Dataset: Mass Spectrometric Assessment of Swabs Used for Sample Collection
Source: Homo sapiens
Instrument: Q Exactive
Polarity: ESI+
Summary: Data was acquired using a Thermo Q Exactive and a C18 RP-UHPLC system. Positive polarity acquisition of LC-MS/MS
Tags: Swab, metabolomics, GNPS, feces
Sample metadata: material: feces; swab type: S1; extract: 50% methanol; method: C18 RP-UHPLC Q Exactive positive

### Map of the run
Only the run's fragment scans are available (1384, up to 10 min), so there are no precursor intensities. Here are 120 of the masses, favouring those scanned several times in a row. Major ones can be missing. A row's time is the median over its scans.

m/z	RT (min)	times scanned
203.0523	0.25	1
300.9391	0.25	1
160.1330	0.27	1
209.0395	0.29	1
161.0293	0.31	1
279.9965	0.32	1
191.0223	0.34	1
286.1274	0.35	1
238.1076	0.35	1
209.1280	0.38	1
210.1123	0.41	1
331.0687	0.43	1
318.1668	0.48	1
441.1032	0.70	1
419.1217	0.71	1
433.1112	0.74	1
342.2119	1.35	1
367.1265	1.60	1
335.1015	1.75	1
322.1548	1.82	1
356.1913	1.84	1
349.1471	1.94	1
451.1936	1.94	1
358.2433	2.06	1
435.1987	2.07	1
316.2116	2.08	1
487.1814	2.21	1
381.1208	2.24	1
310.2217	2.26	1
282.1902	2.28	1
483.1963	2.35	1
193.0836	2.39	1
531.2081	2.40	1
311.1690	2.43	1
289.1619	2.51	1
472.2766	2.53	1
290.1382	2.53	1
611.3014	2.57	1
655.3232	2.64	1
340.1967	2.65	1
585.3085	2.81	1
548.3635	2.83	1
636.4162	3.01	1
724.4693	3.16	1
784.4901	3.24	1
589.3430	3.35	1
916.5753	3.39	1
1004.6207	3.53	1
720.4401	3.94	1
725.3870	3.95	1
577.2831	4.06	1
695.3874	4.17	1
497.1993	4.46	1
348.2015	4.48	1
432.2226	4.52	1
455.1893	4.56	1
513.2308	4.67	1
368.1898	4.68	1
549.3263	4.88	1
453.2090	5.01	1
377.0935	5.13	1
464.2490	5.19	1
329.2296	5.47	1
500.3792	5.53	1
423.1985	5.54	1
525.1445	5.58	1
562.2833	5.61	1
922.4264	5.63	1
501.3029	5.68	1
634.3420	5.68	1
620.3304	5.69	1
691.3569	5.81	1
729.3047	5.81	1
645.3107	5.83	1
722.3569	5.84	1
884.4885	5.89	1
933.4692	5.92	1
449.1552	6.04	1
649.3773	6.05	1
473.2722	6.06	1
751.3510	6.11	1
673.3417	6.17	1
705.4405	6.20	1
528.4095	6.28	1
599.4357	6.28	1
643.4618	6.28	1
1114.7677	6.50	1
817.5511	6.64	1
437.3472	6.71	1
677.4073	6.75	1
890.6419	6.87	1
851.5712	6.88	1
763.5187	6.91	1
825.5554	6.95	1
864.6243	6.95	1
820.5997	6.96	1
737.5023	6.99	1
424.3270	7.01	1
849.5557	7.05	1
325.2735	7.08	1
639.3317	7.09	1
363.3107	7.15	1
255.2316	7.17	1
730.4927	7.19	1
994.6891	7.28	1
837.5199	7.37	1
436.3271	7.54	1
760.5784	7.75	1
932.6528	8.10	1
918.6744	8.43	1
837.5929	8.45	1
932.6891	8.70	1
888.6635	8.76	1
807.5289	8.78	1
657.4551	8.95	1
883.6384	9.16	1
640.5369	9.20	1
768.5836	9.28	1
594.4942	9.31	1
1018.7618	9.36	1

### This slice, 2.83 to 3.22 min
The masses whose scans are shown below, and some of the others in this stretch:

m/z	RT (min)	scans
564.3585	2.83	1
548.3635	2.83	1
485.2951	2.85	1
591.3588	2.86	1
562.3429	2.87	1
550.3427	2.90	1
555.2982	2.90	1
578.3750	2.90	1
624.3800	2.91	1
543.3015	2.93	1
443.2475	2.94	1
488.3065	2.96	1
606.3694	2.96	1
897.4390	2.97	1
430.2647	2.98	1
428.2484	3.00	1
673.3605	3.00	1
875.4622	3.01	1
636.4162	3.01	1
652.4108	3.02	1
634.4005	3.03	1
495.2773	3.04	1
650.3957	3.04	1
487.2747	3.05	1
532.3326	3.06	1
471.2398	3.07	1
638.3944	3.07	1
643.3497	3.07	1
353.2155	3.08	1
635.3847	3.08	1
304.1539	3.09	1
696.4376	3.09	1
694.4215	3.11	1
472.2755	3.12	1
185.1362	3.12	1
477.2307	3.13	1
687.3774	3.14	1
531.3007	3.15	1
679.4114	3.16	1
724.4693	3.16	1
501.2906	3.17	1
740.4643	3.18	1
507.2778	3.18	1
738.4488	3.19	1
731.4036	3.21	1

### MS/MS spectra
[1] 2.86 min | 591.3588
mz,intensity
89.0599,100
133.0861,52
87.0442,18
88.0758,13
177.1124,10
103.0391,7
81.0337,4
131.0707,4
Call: Likely HO-PEG13-OH, OCCOCCOCCOCCOCCOCCOCCOCCOCCOCCOCCOCCOCCO or a close isomer (C26H54O14, [M+H]+). Estimated probability 0.81.
Peaks:
- 131.0707 C6H11O3+
- 103.0391 C4H7O3+
- 89.0599 C4H9O2+
- 87.0442 C4H7O2+
- 81.0337 C5H5O+
Ranked candidates for C26H54O14 [M+H]+:
- HO-PEG13-OH, OCCOCCOCCOCCOCCOCCOCCOCCOCCOCCOCCOCCOCCO: 47%
- none of these: 53%

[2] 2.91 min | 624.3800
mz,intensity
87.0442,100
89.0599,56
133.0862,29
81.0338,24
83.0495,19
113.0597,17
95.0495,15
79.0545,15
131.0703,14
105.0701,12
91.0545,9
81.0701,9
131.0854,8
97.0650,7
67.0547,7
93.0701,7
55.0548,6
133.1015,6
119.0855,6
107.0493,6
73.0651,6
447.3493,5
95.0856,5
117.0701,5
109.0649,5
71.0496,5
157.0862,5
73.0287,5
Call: Best ion formula, uncertain: C26H58NO15+. Another ion of the same compound would help confirm this. Estimated probability 0.89.
Peaks:
- 157.0862 C8H13O3+
- 131.0854 C10H11+
- 131.0703 C6H11O3+
- 119.0855 C9H11+
- 117.0701 C9H9+
- 113.0597 C6H9O2+
- 109.0649 C7H9O+
- 107.0493 C7H7O+
- 105.0701 C8H9+
- 97.0650 C6H9O+
- 95.0856 C7H11+
- 95.0495 C6H7O+
- 93.0701 C7H9+
- 91.0545 C7H7+
- 89.0599 C4H9O2+
- 87.0442 C4H7O2+
- 83.0495 C5H7O+
- 81.0701 C6H9+
- 81.0338 C5H5O+
- 79.0545 C6H7+
- 73.0651 C4H9O+
- 73.0287 C3H5O2+
- 71.0496 C4H7O+
- 67.0547 C5H7+
- 55.0548 C4H7+

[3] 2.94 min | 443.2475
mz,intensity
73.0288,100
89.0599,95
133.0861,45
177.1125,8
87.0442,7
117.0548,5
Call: Ion C19H39O11+, likely [M+H]+ of C19H38O11; structure open. Estimated probability 0.76.
Peaks:
- 117.0548 C5H9O3+
- 89.0599 C4H9O2+
- 87.0442 C4H7O2+
- 73.0288 C3H5O2+
Ranked candidates for C19H38O11 [M+H]+:
- O=COCCOCCOCCOCCOCCOCCOCCOCCOCCO (in silico): 17%
- O=C(O)CCOCCOCCOCCOCCOCCOCCOCCOCCO: 5%
- none of these: 78%

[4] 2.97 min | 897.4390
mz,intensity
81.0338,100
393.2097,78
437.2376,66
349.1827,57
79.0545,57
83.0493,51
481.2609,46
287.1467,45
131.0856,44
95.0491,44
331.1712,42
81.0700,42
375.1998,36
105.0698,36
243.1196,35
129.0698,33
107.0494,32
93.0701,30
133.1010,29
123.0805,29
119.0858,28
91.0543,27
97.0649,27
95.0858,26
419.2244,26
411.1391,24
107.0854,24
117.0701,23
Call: Small ions: 131.0856 C10H11+, 129.0698 C10H9+, 123.0805 C8H11O+, 119.0858 C9H11+, 117.0701 C9H9+, 107.0854 C8H11+, 107.0494 C7H7O+, 105.0698 C8H9+, 97.0649 C6H9O+, 95.0858 C7H11+, 95.0491 C6H7O+, 93.0701 C7H9+, 91.0543 C7H7+, 83.0493 C5H7O+, 81.0700 C6H9+, 81.0338 C5H5O+, 79.0545 C6H7+. Possible markers: 91.0543 (benzyl or tropylium).

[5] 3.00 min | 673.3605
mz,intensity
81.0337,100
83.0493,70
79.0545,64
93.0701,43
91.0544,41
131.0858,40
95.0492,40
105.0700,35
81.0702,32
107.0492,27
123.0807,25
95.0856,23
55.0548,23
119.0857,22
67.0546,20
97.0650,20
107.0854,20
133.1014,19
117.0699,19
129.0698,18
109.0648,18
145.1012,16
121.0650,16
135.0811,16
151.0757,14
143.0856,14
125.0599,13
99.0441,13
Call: Formula candidates: C34H57O11S+ 0.53. If right, neutral C34H56O11S, [M+H]+. Assuming C34H57O11S+: assigned product ions: 151.0757 C9H11O2+, 145.1012 C11H13+, 143.0856 C11H11+, 135.0811 C9H11O+, 131.0858 C10H11+, 129.0698 C10H9+, 125.0599 C7H9O2+, 123.0807 C8H11O+, 121.0650 C8H9O+, 119.0857 C9H11+, 117.0699 C9H9+, 109.0648 C7H9O+, 107.0854 C8H11+, 107.0492 C7H7O+, 105.0700 C8H9+, 99.0441 C5H7O2+, 97.0650 C6H9O+, 95.0856 C7H11+, 95.0492 C6H7O+, 93.0701 C7H9+, 91.0544 C7H7+, 83.0493 C5H7O+, 81.0702 C6H9+, 81.0337 C5H5O+, 79.0545 C6H7+, 67.0546 C5H7+, 55.0548 C4H7+.

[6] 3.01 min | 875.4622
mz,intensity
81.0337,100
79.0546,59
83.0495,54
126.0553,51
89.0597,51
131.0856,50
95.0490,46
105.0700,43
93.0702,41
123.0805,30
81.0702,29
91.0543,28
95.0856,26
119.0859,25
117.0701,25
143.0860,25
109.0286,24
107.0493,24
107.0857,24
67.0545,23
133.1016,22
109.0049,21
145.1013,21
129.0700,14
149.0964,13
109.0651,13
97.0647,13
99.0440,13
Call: Small ions: 149.0964 C10H13O+, 145.1013 C11H13+, 143.0860 C11H11+, 131.0856 C10H11+, 129.0700 C10H9+, 126.0553 C6H8NO2+, 123.0805 C8H11O+, 119.0859 C9H11+, 117.0701 C9H9+, 109.0651 C7H9O+, 109.0286 C6H5O2+, 107.0857 C8H11+, 107.0493 C7H7O+, 105.0700 C8H9+, 99.0440 C5H7O2+, 97.0647 C6H9O+, 95.0856 C7H11+, 95.0490 C6H7O+, 93.0702 C7H9+, 91.0543 C7H7+, 89.0597 C4H9O2+, 83.0495 C5H7O+, 81.0702 C6H9+, 81.0337 C5H5O+, 79.0546 C6H7+, 67.0545 C5H7+. Possible markers: 91.0543 (benzyl or tropylium), 89.0597 (polyethylene glycol unit).

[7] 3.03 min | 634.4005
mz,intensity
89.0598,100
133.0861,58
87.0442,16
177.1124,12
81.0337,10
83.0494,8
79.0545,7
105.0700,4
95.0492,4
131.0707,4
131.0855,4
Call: Ion C28H60NO14+, likely [M+NH4]+ of C28H56O14; structure open. Estimated probability 0.87.
Peaks:
- 131.0855 C10H11+
- 131.0707 C6H11O3+
- 105.0700 C8H9+
- 95.0492 C6H7O+
- 89.0598 C4H9O2+
- 87.0442 C4H7O2+
- 83.0494 C5H7O+
- 81.0337 C5H5O+
- 79.0545 C6H7+
Ranked candidates:
- CC(C)(C)OC(=O)COCCOCCOCCOCCOCCOCCOCCOCCOCCOCCOCCO as [M+NH4]+: 10%
- NCCOCCOCCOCCOCCOCCOCCOCCOCCOCCOCCOCCOCCOCCO as [M+H]+: 5%
- C=COCCOCCOCCOCCOCCOCCOCCOCCOCCOCCOCCOCCOCCO as [M+NH4]+ (in silico): 5%
- none of these: 80%

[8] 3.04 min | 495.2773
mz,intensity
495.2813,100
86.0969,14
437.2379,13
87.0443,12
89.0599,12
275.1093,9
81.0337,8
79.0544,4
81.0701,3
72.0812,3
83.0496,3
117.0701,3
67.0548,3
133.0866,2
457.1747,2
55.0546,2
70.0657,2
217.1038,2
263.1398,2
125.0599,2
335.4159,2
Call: Small ions: 125.0599 C7H9O2+, 117.0701 C9H9+, 89.0599 C4H9O2+, 87.0443 C4H7O2+, 86.0969 C5H12N+, 83.0496 C5H7O+, 81.0701 C6H9+, 81.0337 C5H5O+, 79.0544 C6H7+, 72.0812 C4H10N+, 70.0657 C4H8N+, 67.0548 C5H7+, 55.0546 C4H7+. Possible markers: 89.0599 (polyethylene glycol unit), 86.0969 (leucine or isoleucine immonium), 70.0657 (proline immonium).

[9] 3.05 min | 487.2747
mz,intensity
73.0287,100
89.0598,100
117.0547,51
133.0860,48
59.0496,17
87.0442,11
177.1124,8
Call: Best ion formula, uncertain: C21H43O12+. Estimated probability 0.54.
Peaks:
- 117.0547 C5H9O3+
- 89.0598 C4H9O2+
- 87.0442 C4H7O2+
- 73.0287 C3H5O2+
- 59.0496 C3H7O+
Ranked candidates for C21H42O12 [M+H]+:
- O=COCCOCCOCCOCCOCCOCCOCCOCCOCCOCCO (in silico): 14%
- none of these: 86%

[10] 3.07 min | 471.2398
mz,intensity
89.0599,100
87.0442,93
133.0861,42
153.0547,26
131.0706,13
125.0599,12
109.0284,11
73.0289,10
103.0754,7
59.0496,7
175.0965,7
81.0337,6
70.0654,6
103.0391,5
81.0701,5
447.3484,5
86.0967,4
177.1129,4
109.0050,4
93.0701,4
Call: Small ions: 153.0547 C8H9O3+, 131.0706 C6H11O3+, 125.0599 C7H9O2+, 109.0284 C6H5O2+, 103.0754 C5H11O2+, 103.0391 C4H7O3+, 89.0599 C4H9O2+, 87.0442 C4H7O2+, 81.0337 C5H5O+, 73.0289 C3H5O2+, 70.0654 C4H8N+, 59.0496 C3H7O+. Possible markers: 89.0599 (polyethylene glycol unit).

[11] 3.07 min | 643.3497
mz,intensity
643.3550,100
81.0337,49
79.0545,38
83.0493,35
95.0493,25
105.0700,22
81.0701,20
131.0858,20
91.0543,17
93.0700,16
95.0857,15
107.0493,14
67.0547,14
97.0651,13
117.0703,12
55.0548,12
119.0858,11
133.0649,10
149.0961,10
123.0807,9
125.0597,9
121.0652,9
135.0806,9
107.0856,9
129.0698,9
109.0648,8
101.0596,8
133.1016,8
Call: Ion C27H56NaO15+, likely [M+Na]+ of C27H56O15; structure open. Another ion of the same compound would help confirm this. Estimated probability 0.89.
Peaks:
- 643.3550 C27H56NaO15+ (precursor)
- 149.0961 C10H13O+
- 135.0806 C9H11O+
- 133.0649 C9H9O+
- 131.0858 C10H11+
- 129.0698 C10H9+
- 125.0597 C7H9O2+
- 123.0807 C8H11O+
- 121.0652 C8H9O+
- 119.0858 C9H11+
- 117.0703 C9H9+
- 109.0648 C7H9O+
- 107.0856 C8H11+
- 107.0493 C7H7O+
- 105.0700 C8H9+
- 101.0596 C5H9O2+
- 97.0651 C6H9O+
- 95.0857 C7H11+
- 95.0493 C6H7O+
- 93.0700 C7H9+
- 91.0543 C7H7+
- 83.0493 C5H7O+
- 81.0701 C6H9+
- 81.0337 C5H5O+
- 79.0545 C6H7+
- 67.0547 C5H7+
- 55.0548 C4H7+

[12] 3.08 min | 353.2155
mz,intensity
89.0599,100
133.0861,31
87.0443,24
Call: The ion is C16H33O8+. Estimated probability 1.00.
Peaks:
- 89.0599 C4H9O2+
- 87.0443 C4H7O2+
Ranked candidates:
- Octaethylene glycol, OCCOCCOCCOCCOCCOCCOCCOCCO as [M+H-H2O]+: 40%
- 1,4,7,10,13,16,19,22-octaoxacyclotetracosane, C1COCCOCCOCCOCCOCCOCCOCCO1 as [M+H]+: 39%
- none of these: 21%

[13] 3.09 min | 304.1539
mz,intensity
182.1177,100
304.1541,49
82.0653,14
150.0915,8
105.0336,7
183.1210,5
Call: Cocaine, C17H21NO4, [M+H]+, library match (level 2). SMILES c1ccccc1C(=O)OC1CC2CCC(C1C(=O)OC)N2C.
Peaks:
- 304.1541 C17H22NO4+ (precursor)
- 182.1177 C10H16NO2+ (*C1CC2CCC(C1C(=O)OC)N2C)
- 150.0915 C9H12NO+
- 105.0336 C7H5O+ benzoyl
- 82.0653 C5H8N+

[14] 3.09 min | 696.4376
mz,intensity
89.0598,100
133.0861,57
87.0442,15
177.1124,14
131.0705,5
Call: Likely HO-PEG15-OH, OCCOCCOCCOCCOCCOCCOCCOCCOCCOCCOCCOCCOCCOCCOCCO (C30H62O16, [M+NH4]+). Estimated probability 0.73.
Peaks:
- 131.0705 C6H11O3+
- 89.0598 C4H9O2+ (*CCOCCO)
- 87.0442 C4H7O2+
Ranked candidates for C30H62O16 [M+NH4]+:
- HO-PEG15-OH, OCCOCCOCCOCCOCCOCCOCCOCCOCCOCCOCCOCCOCCOCCOCCO: 73%
- none of these: 27%

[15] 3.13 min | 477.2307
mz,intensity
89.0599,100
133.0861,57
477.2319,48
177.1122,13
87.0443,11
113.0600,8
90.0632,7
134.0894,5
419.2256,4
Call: Ion C20H38NaO11+, likely [M+Na]+ of C20H38O11; structure open. Another ion of the same compound would help confirm this. Estimated probability 0.79.
Peaks:
- 477.2319 C20H38NaO11+ (precursor)
- 419.2256 C18H36NaO9+ (loss of C2H2O2)
- 113.0600 C6H9O2+
- 89.0599 C4H9O2+
- 87.0443 C4H7O2+

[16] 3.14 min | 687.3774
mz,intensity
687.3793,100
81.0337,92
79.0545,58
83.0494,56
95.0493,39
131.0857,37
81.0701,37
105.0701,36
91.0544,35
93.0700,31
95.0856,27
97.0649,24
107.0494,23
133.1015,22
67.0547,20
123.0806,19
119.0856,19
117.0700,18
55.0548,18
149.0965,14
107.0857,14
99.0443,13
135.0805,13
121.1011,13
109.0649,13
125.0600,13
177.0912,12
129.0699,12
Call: Best ion formula, uncertain: C29H60NaO16+. Another ion of the same compound would help confirm this. Estimated probability 0.74.
Peaks:
- 687.3793 C29H60NaO16+ (precursor)
- 177.0912 C11H13O2+
- 149.0965 C10H13O+
- 135.0805 C9H11O+
- 131.0857 C10H11+
- 129.0699 C10H9+
- 125.0600 C7H9O2+
- 123.0806 C8H11O+
- 121.1011 C9H13+
- 119.0856 C9H11+
- 117.0700 C9H9+
- 109.0649 C7H9O+
- 107.0857 C8H11+
- 107.0494 C7H7O+
- 105.0701 C8H9+
- 99.0443 C5H7O2+
- 97.0649 C6H9O+
- 95.0856 C7H11+
- 95.0493 C6H7O+
- 93.0700 C7H9+
- 91.0544 C7H7+
- 83.0494 C5H7O+
- 81.0701 C6H9+
- 81.0337 C5H5O+
- 79.0545 C6H7+
- 67.0547 C5H7+
- 55.0548 C4H7+

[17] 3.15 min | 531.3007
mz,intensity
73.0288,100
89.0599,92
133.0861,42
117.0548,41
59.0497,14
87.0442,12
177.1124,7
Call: The ion is C23H47O13+. Estimated probability 0.99.
Peaks:
- 117.0548 C5H9O3+
- 89.0599 C4H9O2+
- 87.0442 C4H7O2+
- 73.0288 C3H5O2+
- 59.0497 C3H7O+

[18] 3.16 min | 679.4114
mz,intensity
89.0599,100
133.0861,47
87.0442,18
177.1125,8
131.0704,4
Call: Comes out with scan 14, and the two masses fit one molecule, C30H62O16, as [M+NH4]+ there and [M+H]+ here. That would make the ion C30H63O16+.
Peaks:
- 131.0704 C6H11O3+
- 89.0599 C4H9O2+
- 87.0442 C4H7O2+

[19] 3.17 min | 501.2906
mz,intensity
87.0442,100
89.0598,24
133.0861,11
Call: The ion is C22H45O12+. Estimated probability 0.95.
Peaks:
- 89.0598 C4H9O2+
- 87.0442 C4H7O2+

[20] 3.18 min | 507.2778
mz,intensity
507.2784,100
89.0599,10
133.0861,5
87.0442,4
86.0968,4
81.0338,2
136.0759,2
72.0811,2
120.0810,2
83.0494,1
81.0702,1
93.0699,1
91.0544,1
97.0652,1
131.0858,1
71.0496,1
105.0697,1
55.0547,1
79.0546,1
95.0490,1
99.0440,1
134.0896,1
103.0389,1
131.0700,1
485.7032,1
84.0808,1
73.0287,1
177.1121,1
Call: Small ions: 136.0759 C8H10NO+, 131.0858 C10H11+, 120.0810 C8H10N+, 105.0697 C8H9+, 103.0389 C4H7O3+, 99.0440 C5H7O2+, 97.0652 C6H9O+, 95.0490 C6H7O+, 93.0699 C7H9+, 91.0544 C7H7+, 89.0599 C4H9O2+, 87.0442 C4H7O2+, 86.0968 C5H12N+, 84.0808 C5H10N+, 83.0494 C5H7O+, 81.0702 C6H9+, 81.0338 C5H5O+, 79.0546 C6H7+, 73.0287 C3H5O2+, 72.0811 C4H10N+, 71.0496 C4H7O+, 55.0547 C4H7+. Possible markers: 136.0759 (tyrosine immonium), 120.0810 (phenylalanine immonium), 89.0599 (polyethylene glycol unit).

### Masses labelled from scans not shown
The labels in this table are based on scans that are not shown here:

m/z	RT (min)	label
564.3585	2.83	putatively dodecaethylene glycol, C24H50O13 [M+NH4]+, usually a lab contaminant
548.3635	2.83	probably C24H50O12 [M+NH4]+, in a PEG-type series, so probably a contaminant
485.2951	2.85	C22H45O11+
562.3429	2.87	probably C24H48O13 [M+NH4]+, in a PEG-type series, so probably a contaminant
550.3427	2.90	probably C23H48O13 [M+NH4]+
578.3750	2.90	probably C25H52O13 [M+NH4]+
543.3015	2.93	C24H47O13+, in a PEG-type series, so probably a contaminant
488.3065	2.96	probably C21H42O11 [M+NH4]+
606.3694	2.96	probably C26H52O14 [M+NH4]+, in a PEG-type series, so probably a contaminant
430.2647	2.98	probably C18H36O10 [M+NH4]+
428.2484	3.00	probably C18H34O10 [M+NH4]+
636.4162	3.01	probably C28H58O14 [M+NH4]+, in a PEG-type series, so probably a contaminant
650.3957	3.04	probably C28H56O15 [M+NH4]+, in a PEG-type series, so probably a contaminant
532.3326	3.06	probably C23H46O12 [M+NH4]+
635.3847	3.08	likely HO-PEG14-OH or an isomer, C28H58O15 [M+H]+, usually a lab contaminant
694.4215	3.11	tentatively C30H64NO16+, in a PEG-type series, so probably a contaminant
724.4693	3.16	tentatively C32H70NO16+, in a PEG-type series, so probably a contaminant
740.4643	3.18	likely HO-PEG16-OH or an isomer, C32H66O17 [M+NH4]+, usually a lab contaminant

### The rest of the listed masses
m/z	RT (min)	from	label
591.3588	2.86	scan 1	likely HO-PEG13-OH or an isomer, C26H54O14 [M+H]+, usually a lab contaminant
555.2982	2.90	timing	probably [M+Na]+ of the molecule that gives 550.3427 (C23H48O13)
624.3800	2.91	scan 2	tentatively C26H58NO15+
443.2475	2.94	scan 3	probably C19H38O11 [M+H]+
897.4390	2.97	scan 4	unassigned
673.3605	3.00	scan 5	unassigned
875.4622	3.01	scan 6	unassigned
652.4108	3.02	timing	probably [M+NH4]+ of the molecule that gives 635.3847 (likely HO-PEG14-OH or an isomer), usually a lab contaminant
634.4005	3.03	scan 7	probably C28H56O14 [M+NH4]+
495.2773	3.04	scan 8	unassigned
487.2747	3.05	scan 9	tentatively C21H43O12+
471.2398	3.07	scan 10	unassigned
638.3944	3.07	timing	probably [M+NH4]+ of the molecule that gives 643.3497 (C27H56O15)
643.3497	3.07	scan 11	probably C27H56O15 [M+Na]+
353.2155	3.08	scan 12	C16H33O8+
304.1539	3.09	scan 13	putatively Cocaine, C17H21NO4 [M+H]+
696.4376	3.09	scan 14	likely HO-PEG15-OH, C30H62O16 [M+NH4]+, usually a lab contaminant
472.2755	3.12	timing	probably [M+NH4]+ of the molecule that gives 477.2307 (C20H38O11)
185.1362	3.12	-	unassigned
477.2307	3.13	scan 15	probably C20H38O11 [M+Na]+
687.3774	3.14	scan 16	tentatively C29H60NaO16+
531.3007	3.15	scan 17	C23H47O13+
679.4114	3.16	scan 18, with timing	probably [M+H]+ of the molecule that gives 696.4376 (likely HO-PEG15-OH), usually a lab contaminant
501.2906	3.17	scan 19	C22H45O12+
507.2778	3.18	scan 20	unassigned
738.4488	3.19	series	likely an ethoxylated polymer, one of a series with steps of C2H4O
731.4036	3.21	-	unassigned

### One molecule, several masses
- At 2.90 min, 2 masses probably come from one molecule, C23H48O13: 550.3427 [M+NH4]+ and 555.2982 [M+Na]+.
- At 3.07 min, 2 masses probably come from one molecule, C27H56O15: 643.3497 [M+Na]+ and 638.3944 [M+NH4]+.
- At 3.08 min, 2 masses probably come from one molecule, likely HO-PEG14-OH or an isomer (C28H58O15), usually a lab contaminant: 635.3847 [M+H]+ and 652.4108 [M+NH4]+.
- At 3.09 min, 2 masses probably come from one molecule, likely HO-PEG15-OH (C30H62O16), usually a lab contaminant: 696.4376 [M+NH4]+ and 679.4114 [M+H]+.
- At 3.13 min, 2 masses probably come from one molecule, C20H38O11: 477.2307 [M+Na]+ and 472.2755 [M+NH4]+.